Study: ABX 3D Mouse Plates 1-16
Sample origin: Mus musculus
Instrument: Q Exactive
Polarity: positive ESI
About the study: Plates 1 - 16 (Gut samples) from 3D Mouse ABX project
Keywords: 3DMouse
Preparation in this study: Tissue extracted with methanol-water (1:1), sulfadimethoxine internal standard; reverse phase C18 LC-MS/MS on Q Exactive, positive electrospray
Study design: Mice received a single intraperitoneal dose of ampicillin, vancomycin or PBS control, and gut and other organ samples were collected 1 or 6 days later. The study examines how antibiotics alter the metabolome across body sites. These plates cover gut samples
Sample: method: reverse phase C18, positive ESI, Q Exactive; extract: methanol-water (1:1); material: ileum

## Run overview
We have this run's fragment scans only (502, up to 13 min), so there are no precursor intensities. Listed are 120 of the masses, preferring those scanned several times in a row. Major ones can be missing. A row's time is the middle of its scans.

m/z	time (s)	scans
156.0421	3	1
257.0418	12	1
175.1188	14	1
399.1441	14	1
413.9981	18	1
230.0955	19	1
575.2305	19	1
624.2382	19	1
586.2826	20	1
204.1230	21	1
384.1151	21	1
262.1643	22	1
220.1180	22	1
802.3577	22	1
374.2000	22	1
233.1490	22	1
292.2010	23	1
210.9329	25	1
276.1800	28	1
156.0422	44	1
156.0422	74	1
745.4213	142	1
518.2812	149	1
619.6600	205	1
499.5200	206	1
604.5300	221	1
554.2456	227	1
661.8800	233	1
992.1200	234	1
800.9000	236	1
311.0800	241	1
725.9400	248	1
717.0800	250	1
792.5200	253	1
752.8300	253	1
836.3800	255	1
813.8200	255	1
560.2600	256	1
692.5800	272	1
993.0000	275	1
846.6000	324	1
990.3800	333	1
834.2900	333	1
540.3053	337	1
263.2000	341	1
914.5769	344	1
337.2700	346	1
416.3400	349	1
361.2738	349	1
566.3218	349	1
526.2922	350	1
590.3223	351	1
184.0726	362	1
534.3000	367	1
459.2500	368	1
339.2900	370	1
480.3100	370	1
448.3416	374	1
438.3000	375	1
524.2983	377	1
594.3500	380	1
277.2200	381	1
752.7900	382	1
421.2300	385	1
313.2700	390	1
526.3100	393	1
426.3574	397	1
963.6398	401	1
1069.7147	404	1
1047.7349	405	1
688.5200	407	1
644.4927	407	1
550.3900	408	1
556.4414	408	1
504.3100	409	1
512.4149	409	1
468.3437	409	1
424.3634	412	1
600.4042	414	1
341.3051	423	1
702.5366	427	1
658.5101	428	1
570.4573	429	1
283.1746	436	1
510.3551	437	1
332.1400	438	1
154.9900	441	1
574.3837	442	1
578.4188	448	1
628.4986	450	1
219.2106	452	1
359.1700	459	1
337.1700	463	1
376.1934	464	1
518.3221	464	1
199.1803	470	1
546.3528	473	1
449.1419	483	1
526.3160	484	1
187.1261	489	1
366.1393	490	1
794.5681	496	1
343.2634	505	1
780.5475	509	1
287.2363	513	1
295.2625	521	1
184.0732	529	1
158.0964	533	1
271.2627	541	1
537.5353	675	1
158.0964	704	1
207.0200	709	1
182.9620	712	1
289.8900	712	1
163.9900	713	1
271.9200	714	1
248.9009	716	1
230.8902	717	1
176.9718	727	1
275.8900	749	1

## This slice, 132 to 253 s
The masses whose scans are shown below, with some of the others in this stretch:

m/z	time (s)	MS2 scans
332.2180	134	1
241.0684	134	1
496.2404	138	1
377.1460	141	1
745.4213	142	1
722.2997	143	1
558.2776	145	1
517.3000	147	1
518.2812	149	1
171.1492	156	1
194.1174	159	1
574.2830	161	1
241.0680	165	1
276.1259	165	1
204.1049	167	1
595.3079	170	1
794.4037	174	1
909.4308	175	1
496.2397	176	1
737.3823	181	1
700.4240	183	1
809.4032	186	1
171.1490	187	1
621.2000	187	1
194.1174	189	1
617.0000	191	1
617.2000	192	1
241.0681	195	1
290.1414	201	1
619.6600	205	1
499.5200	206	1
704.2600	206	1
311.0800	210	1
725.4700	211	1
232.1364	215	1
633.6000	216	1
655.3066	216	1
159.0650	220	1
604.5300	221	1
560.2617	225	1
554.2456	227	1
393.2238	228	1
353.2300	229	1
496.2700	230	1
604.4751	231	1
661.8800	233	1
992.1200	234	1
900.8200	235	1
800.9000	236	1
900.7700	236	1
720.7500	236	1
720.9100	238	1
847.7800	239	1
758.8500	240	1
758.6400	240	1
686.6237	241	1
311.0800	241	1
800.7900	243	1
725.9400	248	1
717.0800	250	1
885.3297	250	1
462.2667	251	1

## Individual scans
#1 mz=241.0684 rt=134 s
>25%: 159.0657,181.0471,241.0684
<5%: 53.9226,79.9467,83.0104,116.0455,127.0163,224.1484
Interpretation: [M+Na]+ of C9H14O6; best candidate, uncertain: triacetin, CC(=O)OCC(COC(C)=O)OC(C)=O. Estimated probability 0.69. Class: Glycerolipids.
Candidates for C9H14O6 [M+Na]+, with the chance of each: triacetin, CC(=O)OCC(COC(C)=O)OC(C)=O: 0.69; none of these: 0.31
Assigned peaks: m/z 83.0104 C2H4NaO2+; m/z 159.0657 C7H11O4+; m/z 181.0471 C7H10NaO4+; m/z 241.0684 C9H14NaO6+ (precursor)

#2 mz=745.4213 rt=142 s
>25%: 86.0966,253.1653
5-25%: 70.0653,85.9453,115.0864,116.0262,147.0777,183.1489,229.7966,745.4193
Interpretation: Best ion formula, uncertain: C31H57N10O11+. Estimated probability 0.57.
Assigned peaks: m/z 70.0653 C4H8N+; m/z 86.0966 C5H12N+; m/z 115.0864 C5H11N2O+; m/z 183.1489 C10H19N2O+; m/z 745.4193 C31H57N10O11+ (precursor)

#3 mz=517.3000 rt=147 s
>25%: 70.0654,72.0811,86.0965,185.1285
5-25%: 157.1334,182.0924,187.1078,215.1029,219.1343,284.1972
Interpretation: Best ion formula, uncertain: C22H41N6O8+. This scan alone may not settle the call. Estimated probability 0.53.
Assigned peaks: m/z 70.0654 C4H8N+; m/z 72.0811 C4H10N+; m/z 86.0965 C5H12N+; m/z 157.1334 C8H17N2O+; m/z 182.0924 C8H12N3O2+; m/z 185.1285 C9H17N2O2+; m/z 187.1078 C8H15N2O3+; m/z 215.1029 C9H15N2O4+; m/z 284.1972 C14H26N3O3+

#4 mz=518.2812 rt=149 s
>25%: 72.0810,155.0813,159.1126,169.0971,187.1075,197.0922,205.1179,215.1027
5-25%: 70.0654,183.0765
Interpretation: C22H40N5O9+; most likely C22H39N5O9 as [M+H]+. No structure assigned. This scan alone may not settle the call. Estimated probability 0.74.
Assigned peaks: m/z 70.0654 C4H8N+; m/z 72.0810 C4H10N+; m/z 155.0813 C7H11N2O2+; m/z 159.1126 C7H15N2O2+; m/z 169.0971 C8H13N2O2+; m/z 183.0765 C8H11N2O3+; m/z 187.1075 C8H15N2O3+; m/z 197.0922 C9H13N2O3+; m/z 205.1179 C8H17N2O4+; m/z 215.1027 C9H15N2O4+

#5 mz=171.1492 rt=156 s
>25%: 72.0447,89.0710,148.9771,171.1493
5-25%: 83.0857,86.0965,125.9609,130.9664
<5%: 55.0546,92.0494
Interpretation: [M+H]+ of C9H18N2O; best candidate, uncertain: 3-Cyclohexyl-1,1-dimethylurea, CN(C)C(=O)NC1CCCCC1. Estimated probability 0.57.
Candidates for C9H18N2O [M+H]+, with the chance of each: 3-Cyclohexyl-1,1-dimethylurea, CN(C)C(=O)NC1CCCCC1: 0.57; none of these: 0.43
Assigned peaks: m/z 72.0447 C3H6NO+; m/z 83.0857 C6H11+; m/z 86.0965 C5H12N+; m/z 89.0710 C3H9N2O+; m/z 171.1493 C9H19N2O+ (precursor)

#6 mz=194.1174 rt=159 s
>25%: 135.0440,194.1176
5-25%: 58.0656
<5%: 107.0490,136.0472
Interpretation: [M]+ of C11H16NO2; best candidate, uncertain: (4-carboxyphenyl)methyl-trimethylazanium, C[N+](C)(C)Cc1ccc(C(=O)O)cc1. Estimated probability 0.58.
Candidates for C11H16NO2 [M]+, with the chance of each: (4-carboxyphenyl)methyl-trimethylazanium, C[N+](C)(C)Cc1ccc(C(=O)O)cc1: 0.58; (3-carboxyphenyl)methyl-trimethylazanium, C[N+](C)(C)Cc1cccc(C(=O)O)c1: 0.06; none of these: 0.36
Assigned peaks: m/z 58.0656 C3H8N+; m/z 107.0490 C7H7O+; m/z 135.0440 C8H7O2+; m/z 194.1176 C11H16NO2+ (precursor)

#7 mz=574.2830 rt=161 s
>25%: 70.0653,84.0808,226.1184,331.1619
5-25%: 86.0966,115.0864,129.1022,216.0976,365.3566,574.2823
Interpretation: C23H40N7O10+; most likely C23H39N7O10 as [M+H]+. No structure assigned. Estimated probability 0.80. Class: Polypeptides.
Assigned peaks: m/z 70.0653 C4H8N+; m/z 84.0808 C5H10N+; m/z 86.0966 C5H12N+; m/z 115.0864 C5H11N2O+; m/z 129.1022 C6H13N2O+; m/z 216.0976 C8H14N3O4+; m/z 226.1184 C10H16N3O3+; m/z 331.1619 C13H23N4O6+; m/z 574.2823 C23H40N7O10+ (precursor)

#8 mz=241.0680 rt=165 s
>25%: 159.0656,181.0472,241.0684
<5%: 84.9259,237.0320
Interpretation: Likely triacetin, CC(=O)OCC(COC(C)=O)OC(C)=O or a close isomer (C9H14O6, [M+Na]+). Estimated probability 0.81.
Candidates for C9H14O6 [M+Na]+, with the chance of each: triacetin, CC(=O)OCC(COC(C)=O)OC(C)=O: 0.45; dimethyl 3-acetyloxypentanedioate, COC(=O)CC(CC(=O)OC)OC(C)=O: 0.07; none of these: 0.48
Assigned peaks: m/z 159.0656 C7H11O4+; m/z 181.0472 C7H10NaO4+; m/z 241.0684 C9H14NaO6+ (precursor)

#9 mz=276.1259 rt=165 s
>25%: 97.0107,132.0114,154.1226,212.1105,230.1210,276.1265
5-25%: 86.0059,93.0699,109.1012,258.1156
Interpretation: [M+H]+ of C12H21NO4S; best candidate, uncertain: 2-(7-carboxyheptyl)-1,3-thiazolidine-4-carboxylic acid, O=C(O)CCCCCCCC1NC(C(=O)O)CS1. Estimated probability 0.68. Class: Carboxylic acids and derivatives.
Candidates for C12H21NO4S [M+H]+, with the chance of each: 2-(7-carboxyheptyl)-1,3-thiazolidine-4-carboxylic acid, O=C(O)CCCCCCCC1NC(C(=O)O)CS1: 0.68; none of these: 0.32
Assigned peaks: m/z 86.0059 C3H4NS+; m/z 93.0699 C7H9+; m/z 97.0107 C5H5S+; m/z 109.1012 C8H13+; m/z 132.0114 C4H6NO2S+; m/z 154.1226 C9H16NO+; m/z 212.1105 C11H18NOS+; m/z 230.1210 C11H20NO2S+; m/z 258.1156 C12H20NO3S+; m/z 276.1265 C12H22NO4S+ (precursor)

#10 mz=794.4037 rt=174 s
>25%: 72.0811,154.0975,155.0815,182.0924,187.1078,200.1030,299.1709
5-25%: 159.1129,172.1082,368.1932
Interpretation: C35H56N9O12+; most likely C35H55N9O12 as [M+H]+. No structure assigned. Estimated probability 0.87.
Assigned peaks: m/z 72.0811 C4H10N+; m/z 154.0975 C7H12N3O+; m/z 155.0815 C7H11N2O2+; m/z 159.1129 C7H15N2O2+; m/z 172.1082 C7H14N3O2+; m/z 182.0924 C8H12N3O2+; m/z 187.1078 C8H15N2O3+; m/z 200.1030 C8H14N3O3+

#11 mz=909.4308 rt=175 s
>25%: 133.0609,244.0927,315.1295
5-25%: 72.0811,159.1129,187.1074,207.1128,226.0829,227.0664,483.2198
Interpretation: Best ion formula, uncertain: C39H61N10O15+. Estimated probability 0.54.
Assigned peaks: m/z 72.0811 C4H10N+; m/z 133.0609 C4H9N2O3+; m/z 159.1129 C7H15N2O2+; m/z 187.1074 C8H15N2O3+; m/z 207.1128 C11H15N2O2+; m/z 227.0664 C9H11N2O5+; m/z 244.0927 C9H14N3O5+

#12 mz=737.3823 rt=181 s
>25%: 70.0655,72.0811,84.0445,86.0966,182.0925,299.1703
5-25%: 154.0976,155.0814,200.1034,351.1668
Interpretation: Fragments with one fitting formula: 154.0976 C7H12N3O+, 86.0966 C5H12N+, 84.0445 C4H6NO+, 72.0811 C4H10N+, 70.0655 C4H8N+.

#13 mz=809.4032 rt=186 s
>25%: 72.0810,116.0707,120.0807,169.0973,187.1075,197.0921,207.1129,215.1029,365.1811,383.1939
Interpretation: Best ion formula, uncertain: C34H58N8NaO13+. This ion alone may not settle the call. Estimated probability 0.73.
Assigned peaks: m/z 72.0810 C4H10N+; m/z 116.0707 C5H10NO2+; m/z 120.0807 C8H10N+; m/z 169.0973 C8H13N2O2+; m/z 187.1075 C8H15N2O3+; m/z 197.0921 C9H13N2O3+; m/z 207.1129 C11H15N2O2+; m/z 215.1029 C9H15N2O4+

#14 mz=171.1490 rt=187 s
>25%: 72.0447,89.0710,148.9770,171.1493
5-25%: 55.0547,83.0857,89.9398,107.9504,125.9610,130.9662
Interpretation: C9H19N2O+; most likely C9H18N2O as [M+H]+. No structure assigned. Estimated probability 0.88.
Candidates for C9H18N2O [M+H]+, with the chance of each: 3-Cyclohexyl-1,1-dimethylurea, CN(C)C(=O)NC1CCCCC1: 0.28; none of these: 0.72
Assigned peaks: m/z 55.0547 C4H7+; m/z 72.0447 C3H6NO+; m/z 83.0857 C6H11+; m/z 89.0710 C3H9N2O+; m/z 171.1493 C9H19N2O+ (precursor)

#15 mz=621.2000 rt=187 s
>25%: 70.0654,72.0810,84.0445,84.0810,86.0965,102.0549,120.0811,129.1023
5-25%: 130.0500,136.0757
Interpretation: Formula candidates: C21H37N2O19+ 0.34. Fragments with one fitting formula: 136.0757 C8H10NO+, 130.0500 C5H8NO3+, 129.1023 C6H13N2O+, 120.0811 C8H10N+, 102.0549 C4H8NO2+, 86.0965 C5H12N+, 84.0810 C5H10N+, 84.0445 C4H6NO+, 72.0810 C4H10N+, 70.0654 C4H8N+.

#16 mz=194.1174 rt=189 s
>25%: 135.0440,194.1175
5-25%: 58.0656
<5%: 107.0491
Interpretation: [M]+ of C11H16NO2; best candidate, uncertain: (4-carboxyphenyl)methyl-trimethylazanium, C[N+](C)(C)Cc1ccc(C(=O)O)cc1. Estimated probability 0.58.
Candidates for C11H16NO2 [M]+, with the chance of each: (4-carboxyphenyl)methyl-trimethylazanium, C[N+](C)(C)Cc1ccc(C(=O)O)cc1: 0.58; (3-carboxyphenyl)methyl-trimethylazanium, C[N+](C)(C)Cc1cccc(C(=O)O)c1: 0.06; none of these: 0.36
Assigned peaks: m/z 58.0656 C3H8N+; m/z 107.0491 C7H7O+; m/z 135.0440 C8H7O2+; m/z 194.1175 C11H16NO2+ (precursor)

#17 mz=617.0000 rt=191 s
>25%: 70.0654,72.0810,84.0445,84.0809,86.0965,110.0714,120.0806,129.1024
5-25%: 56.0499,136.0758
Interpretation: Fragments with one fitting formula: 136.0758 C8H10NO+, 129.1024 C6H13N2O+, 120.0806 C8H10N+, 110.0714 C5H8N3+, 86.0965 C5H12N+, 84.0809 C5H10N+, 84.0445 C4H6NO+, 72.0810 C4H10N+, 70.0654 C4H8N+, 56.0499 C3H6N+.

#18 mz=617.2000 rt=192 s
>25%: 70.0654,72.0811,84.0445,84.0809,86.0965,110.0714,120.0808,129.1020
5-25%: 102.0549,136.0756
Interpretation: Fragments with one fitting formula: 120.0808 C8H10N+, 110.0714 C5H8N3+, 102.0549 C4H8NO2+, 86.0965 C5H12N+, 84.0809 C5H10N+, 84.0445 C4H6NO+, 72.0811 C4H10N+, 70.0654 C4H8N+.

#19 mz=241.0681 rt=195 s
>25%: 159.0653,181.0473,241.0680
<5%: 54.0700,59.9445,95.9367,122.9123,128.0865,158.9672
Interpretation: [M+Na]+ of C9H14O6; best candidate, uncertain: triacetin, CC(=O)OCC(COC(C)=O)OC(C)=O. Estimated probability 0.62.
Candidates for C9H14O6 [M+Na]+, with the chance of each: triacetin, CC(=O)OCC(COC(C)=O)OC(C)=O: 0.62; dimethyl 3-acetyloxypentanedioate, COC(=O)CC(CC(=O)OC)OC(C)=O: 0.05; none of these: 0.33
Assigned peaks: m/z 159.0653 C7H11O4+; m/z 181.0473 C7H10NaO4+; m/z 241.0680 C9H14NaO6+ (precursor)

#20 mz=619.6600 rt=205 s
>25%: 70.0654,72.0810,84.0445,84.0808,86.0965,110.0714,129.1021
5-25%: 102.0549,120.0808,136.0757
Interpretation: Formula candidates: C40H83N4+ 0.11. Fragments with one fitting formula: 136.0757 C8H10NO+, 120.0808 C8H10N+, 110.0714 C5H8N3+, 102.0549 C4H8NO2+, 86.0965 C5H12N+, 84.0808 C5H10N+, 84.0445 C4H6NO+, 72.0810 C4H10N+, 70.0654 C4H8N+.

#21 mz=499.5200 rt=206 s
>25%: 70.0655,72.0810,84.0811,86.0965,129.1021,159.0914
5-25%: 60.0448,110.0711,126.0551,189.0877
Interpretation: Formula candidates: C31H67N2O2+ 0.29. Fragments with one fitting formula: 159.0914 C10H11N2+, 129.1021 C6H13N2O+, 126.0551 C6H8NO2+, 110.0711 C5H8N3+, 86.0965 C5H12N+, 84.0811 C5H10N+, 72.0810 C4H10N+, 70.0655 C4H8N+, 60.0448 C2H6NO+.

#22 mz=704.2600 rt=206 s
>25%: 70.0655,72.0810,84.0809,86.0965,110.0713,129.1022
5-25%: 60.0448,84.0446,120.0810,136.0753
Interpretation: Fragments with one fitting formula: 129.1022 C6H13N2O+, 120.0810 C8H10N+, 110.0713 C5H8N3+, 86.0965 C5H12N+, 84.0809 C5H10N+, 84.0446 C4H6NO+, 72.0810 C4H10N+, 70.0655 C4H8N+, 60.0448 C2H6NO+.

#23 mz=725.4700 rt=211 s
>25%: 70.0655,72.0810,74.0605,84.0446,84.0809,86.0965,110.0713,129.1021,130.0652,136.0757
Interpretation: Formula candidates: C37H65N4O10+ 0.08. Fragments with one fitting formula: 136.0757 C8H10NO+, 130.0652 C9H8N+, 129.1021 C6H13N2O+, 110.0713 C5H8N3+, 86.0965 C5H12N+, 84.0809 C5H10N+, 84.0446 C4H6NO+, 74.0605 C3H8NO+, 72.0810 C4H10N+, 70.0655 C4H8N+.

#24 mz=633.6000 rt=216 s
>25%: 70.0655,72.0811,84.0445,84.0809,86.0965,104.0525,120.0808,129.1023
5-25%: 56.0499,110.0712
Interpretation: Fragments with one fitting formula: 129.1023 C6H13N2O+, 120.0808 C8H10N+, 110.0712 C5H8N3+, 86.0965 C5H12N+, 84.0809 C5H10N+, 84.0445 C4H6NO+, 72.0811 C4H10N+, 70.0655 C4H8N+, 56.0499 C3H6N+.

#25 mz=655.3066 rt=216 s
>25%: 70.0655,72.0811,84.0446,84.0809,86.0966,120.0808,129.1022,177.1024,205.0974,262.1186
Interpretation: [M+H]+ of C32H42N6O9; a weak lead is CC(C)CC(NC(=O)CNC(=O)C(Cc1ccccc1)NC(=O)CN)C(=O)NC(Cc1ccccc1)C(=O)NC(CC(=O)O)C(=O)O or something close to it. Estimated probability 0.52. Class: Polypeptides.
Candidates for C32H42N6O9 [M+H]+, with the chance of each: CC(C)CC(NC(=O)CNC(=O)C(Cc1ccccc1)NC(=O)CN)C(=O)NC(Cc1ccccc1)C(=O)NC(CC(=O)O)C(=O)O: 0.35; CCC(C)C(NC(=O)CNC(=O)C(Cc1ccccc1)NC(=O)CN)C(=O)NC(Cc1ccccc1)C(=O)NC(CC(=O)O)C(=O)O (in silico): 0.03; none of these: 0.62
Assigned peaks: m/z 70.0655 C4H8N+; m/z 72.0811 C4H10N+; m/z 84.0446 C4H6NO+; m/z 84.0809 C5H10N+; m/z 86.0966 C5H12N+; m/z 120.0808 C8H10N+; m/z 129.1022 C6H13N2O+; m/z 177.1024 C10H13N2O+; m/z 205.0974 C11H13N2O2+; m/z 262.1186 C13H16N3O3+

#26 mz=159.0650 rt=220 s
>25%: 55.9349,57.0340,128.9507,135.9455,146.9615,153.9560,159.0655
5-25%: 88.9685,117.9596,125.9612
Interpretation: Best ion formula, uncertain: C7H11O4+. Some main peaks are unassigned, so the spectrum may be mixed.

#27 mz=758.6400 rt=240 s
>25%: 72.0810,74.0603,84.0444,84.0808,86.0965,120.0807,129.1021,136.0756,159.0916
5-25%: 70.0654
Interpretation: Formula candidates: C46H84N3O5+ 0.09. Fragments with one fitting formula: 159.0916 C10H11N2+, 136.0756 C8H10NO+, 129.1021 C6H13N2O+, 120.0807 C8H10N+, 86.0965 C5H12N+, 84.0808 C5H10N+, 84.0444 C4H6NO+, 74.0603 C3H8NO+, 72.0810 C4H10N+, 70.0654 C4H8N+.

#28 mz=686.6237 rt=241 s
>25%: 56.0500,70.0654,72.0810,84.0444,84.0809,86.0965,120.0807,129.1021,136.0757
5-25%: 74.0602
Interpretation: Formula candidates: C48H80NO+ 0.45. Fragments with one fitting formula: 136.0757 C8H10NO+, 129.1021 C6H13N2O+, 120.0807 C8H10N+, 86.0965 C5H12N+, 84.0809 C5H10N+, 84.0444 C4H6NO+, 74.0602 C3H8NO+, 72.0810 C4H10N+, 70.0654 C4H8N+, 56.0500 C3H6N+.

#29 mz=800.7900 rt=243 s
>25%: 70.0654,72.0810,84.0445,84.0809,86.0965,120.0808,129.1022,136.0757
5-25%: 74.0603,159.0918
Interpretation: Fragments with one fitting formula: 159.0918 C10H11N2+, 136.0757 C8H10NO+, 129.1022 C6H13N2O+, 120.0808 C8H10N+, 86.0965 C5H12N+, 84.0809 C5H10N+, 84.0445 C4H6NO+, 74.0603 C3H8NO+, 72.0810 C4H10N+, 70.0654 C4H8N+.

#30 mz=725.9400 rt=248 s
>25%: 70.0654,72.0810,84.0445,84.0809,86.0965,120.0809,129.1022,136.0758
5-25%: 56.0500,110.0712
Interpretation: Fragments with one fitting formula: 136.0758 C8H10NO+, 129.1022 C6H13N2O+, 120.0809 C8H10N+, 110.0712 C5H8N3+, 86.0965 C5H12N+, 84.0809 C5H10N+, 84.0445 C4H6NO+, 72.0810 C4H10N+, 70.0654 C4H8N+, 56.0500 C3H6N+.

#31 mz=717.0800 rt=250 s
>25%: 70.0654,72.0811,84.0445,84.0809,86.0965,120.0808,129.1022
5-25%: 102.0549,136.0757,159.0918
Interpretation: Fragments with one fitting formula: 159.0918 C10H11N2+, 136.0757 C8H10NO+, 129.1022 C6H13N2O+, 120.0808 C8H10N+, 102.0549 C4H8NO2+, 86.0965 C5H12N+, 84.0809 C5H10N+, 84.0445 C4H6NO+, 72.0811 C4H10N+, 70.0654 C4H8N+.

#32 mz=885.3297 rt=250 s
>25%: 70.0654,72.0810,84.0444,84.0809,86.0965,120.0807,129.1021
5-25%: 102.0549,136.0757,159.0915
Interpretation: Fragments with one fitting formula: 159.0915 C10H11N2+, 136.0757 C8H10NO+, 120.0807 C8H10N+, 102.0549 C4H8NO2+, 86.0965 C5H12N+, 84.0809 C5H10N+, 84.0444 C4H6NO+, 72.0810 C4H10N+, 70.0654 C4H8N+.

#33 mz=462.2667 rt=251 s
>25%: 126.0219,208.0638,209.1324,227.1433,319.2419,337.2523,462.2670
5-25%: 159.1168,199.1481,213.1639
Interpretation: Best ion formula, uncertain: C26H40NO4S+. Estimated probability 0.64.
Assigned peaks: m/z 126.0219 C2H8NO3S+; m/z 159.1168 C12H15+; m/z 199.1481 C15H19+; m/z 208.0638 C7H14NO4S+; m/z 209.1324 C16H17+; m/z 213.1639 C16H21+; m/z 227.1433 C16H19O+; m/z 319.2419 C24H31+; m/z 337.2523 C24H33O+; m/z 462.2670 C26H40NO4S+ (precursor)

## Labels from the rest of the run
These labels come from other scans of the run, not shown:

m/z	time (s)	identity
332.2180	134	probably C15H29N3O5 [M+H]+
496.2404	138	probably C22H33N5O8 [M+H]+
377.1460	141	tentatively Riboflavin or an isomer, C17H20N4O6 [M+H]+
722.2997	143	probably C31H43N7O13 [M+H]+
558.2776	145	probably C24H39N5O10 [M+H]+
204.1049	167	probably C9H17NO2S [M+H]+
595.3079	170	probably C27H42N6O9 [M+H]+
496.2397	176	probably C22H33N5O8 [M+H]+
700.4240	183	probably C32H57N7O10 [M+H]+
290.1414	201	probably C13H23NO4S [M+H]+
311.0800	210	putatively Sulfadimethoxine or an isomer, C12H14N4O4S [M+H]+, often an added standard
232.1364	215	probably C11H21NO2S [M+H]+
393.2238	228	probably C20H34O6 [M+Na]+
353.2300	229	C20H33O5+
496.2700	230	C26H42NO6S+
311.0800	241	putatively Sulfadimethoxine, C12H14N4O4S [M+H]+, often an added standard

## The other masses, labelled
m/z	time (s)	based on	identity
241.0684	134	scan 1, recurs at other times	tentatively triacetin, C9H14O6 [M+Na]+ (perhaps background, or a peak's tail)
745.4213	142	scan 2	tentatively C31H57N10O11+
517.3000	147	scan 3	tentatively C22H41N6O8+
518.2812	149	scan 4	probably C22H39N5O9 [M+H]+
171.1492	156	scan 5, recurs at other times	tentatively 3-Cyclohexyl-1,1-dimethylurea, C9H18N2O [M+H]+ (perhaps background, or a peak's tail)
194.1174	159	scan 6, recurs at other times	tentatively (4-carboxyphenyl)methyl-trimethylazanium, C11H16NO2 [M]+, usually a lab contaminant (perhaps background, or a peak's tail)
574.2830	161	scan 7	probably C23H39N7O10 [M+H]+
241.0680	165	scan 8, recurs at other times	likely triacetin or an isomer, C9H14O6 [M+Na]+ (perhaps background, or a peak's tail)
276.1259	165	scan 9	tentatively 2-(7-carboxyheptyl)-1,3-thiazolidine-4-carboxylic acid, C12H21NO4S [M+H]+
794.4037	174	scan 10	probably C35H55N9O12 [M+H]+
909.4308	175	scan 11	tentatively C39H61N10O15+
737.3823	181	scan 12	unknown
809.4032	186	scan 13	tentatively C34H58N8NaO13+
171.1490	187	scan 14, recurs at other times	probably C9H18N2O [M+H]+ (perhaps background, or a peak's tail)
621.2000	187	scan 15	unknown
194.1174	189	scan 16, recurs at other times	tentatively (4-carboxyphenyl)methyl-trimethylazanium, C11H16NO2 [M]+, usually a lab contaminant (perhaps background, or a peak's tail)
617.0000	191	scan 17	unknown
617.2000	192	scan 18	unknown
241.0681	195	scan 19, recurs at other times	tentatively triacetin, C9H14O6 [M+Na]+ (perhaps background, or a peak's tail)
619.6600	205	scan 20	unknown
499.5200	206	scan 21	unknown
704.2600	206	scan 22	unknown
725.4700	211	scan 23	unknown
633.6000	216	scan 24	unknown
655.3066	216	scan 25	tentatively CC(C)CC(NC(=O)CNC(=O)C(Cc1ccccc1)NC(=O)CN)C(=O)NC(Cc1ccccc1)C(=O)NC(CC(=O)O)C(=O)O or an isomer, C32H42N6O9 [M+H]+
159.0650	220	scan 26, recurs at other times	tentatively C7H11O4+ (the spectrum may be mixed) (perhaps background, or a peak's tail)
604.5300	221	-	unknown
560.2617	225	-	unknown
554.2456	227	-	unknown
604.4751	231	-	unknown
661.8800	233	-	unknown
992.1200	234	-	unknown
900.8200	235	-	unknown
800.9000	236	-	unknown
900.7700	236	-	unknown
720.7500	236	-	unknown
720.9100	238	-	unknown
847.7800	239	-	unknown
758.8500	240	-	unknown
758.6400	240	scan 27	unknown
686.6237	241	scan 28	unknown
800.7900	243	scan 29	unknown
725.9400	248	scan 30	unknown
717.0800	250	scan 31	unknown
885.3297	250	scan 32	unknown
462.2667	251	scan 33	tentatively C26H40NO4S+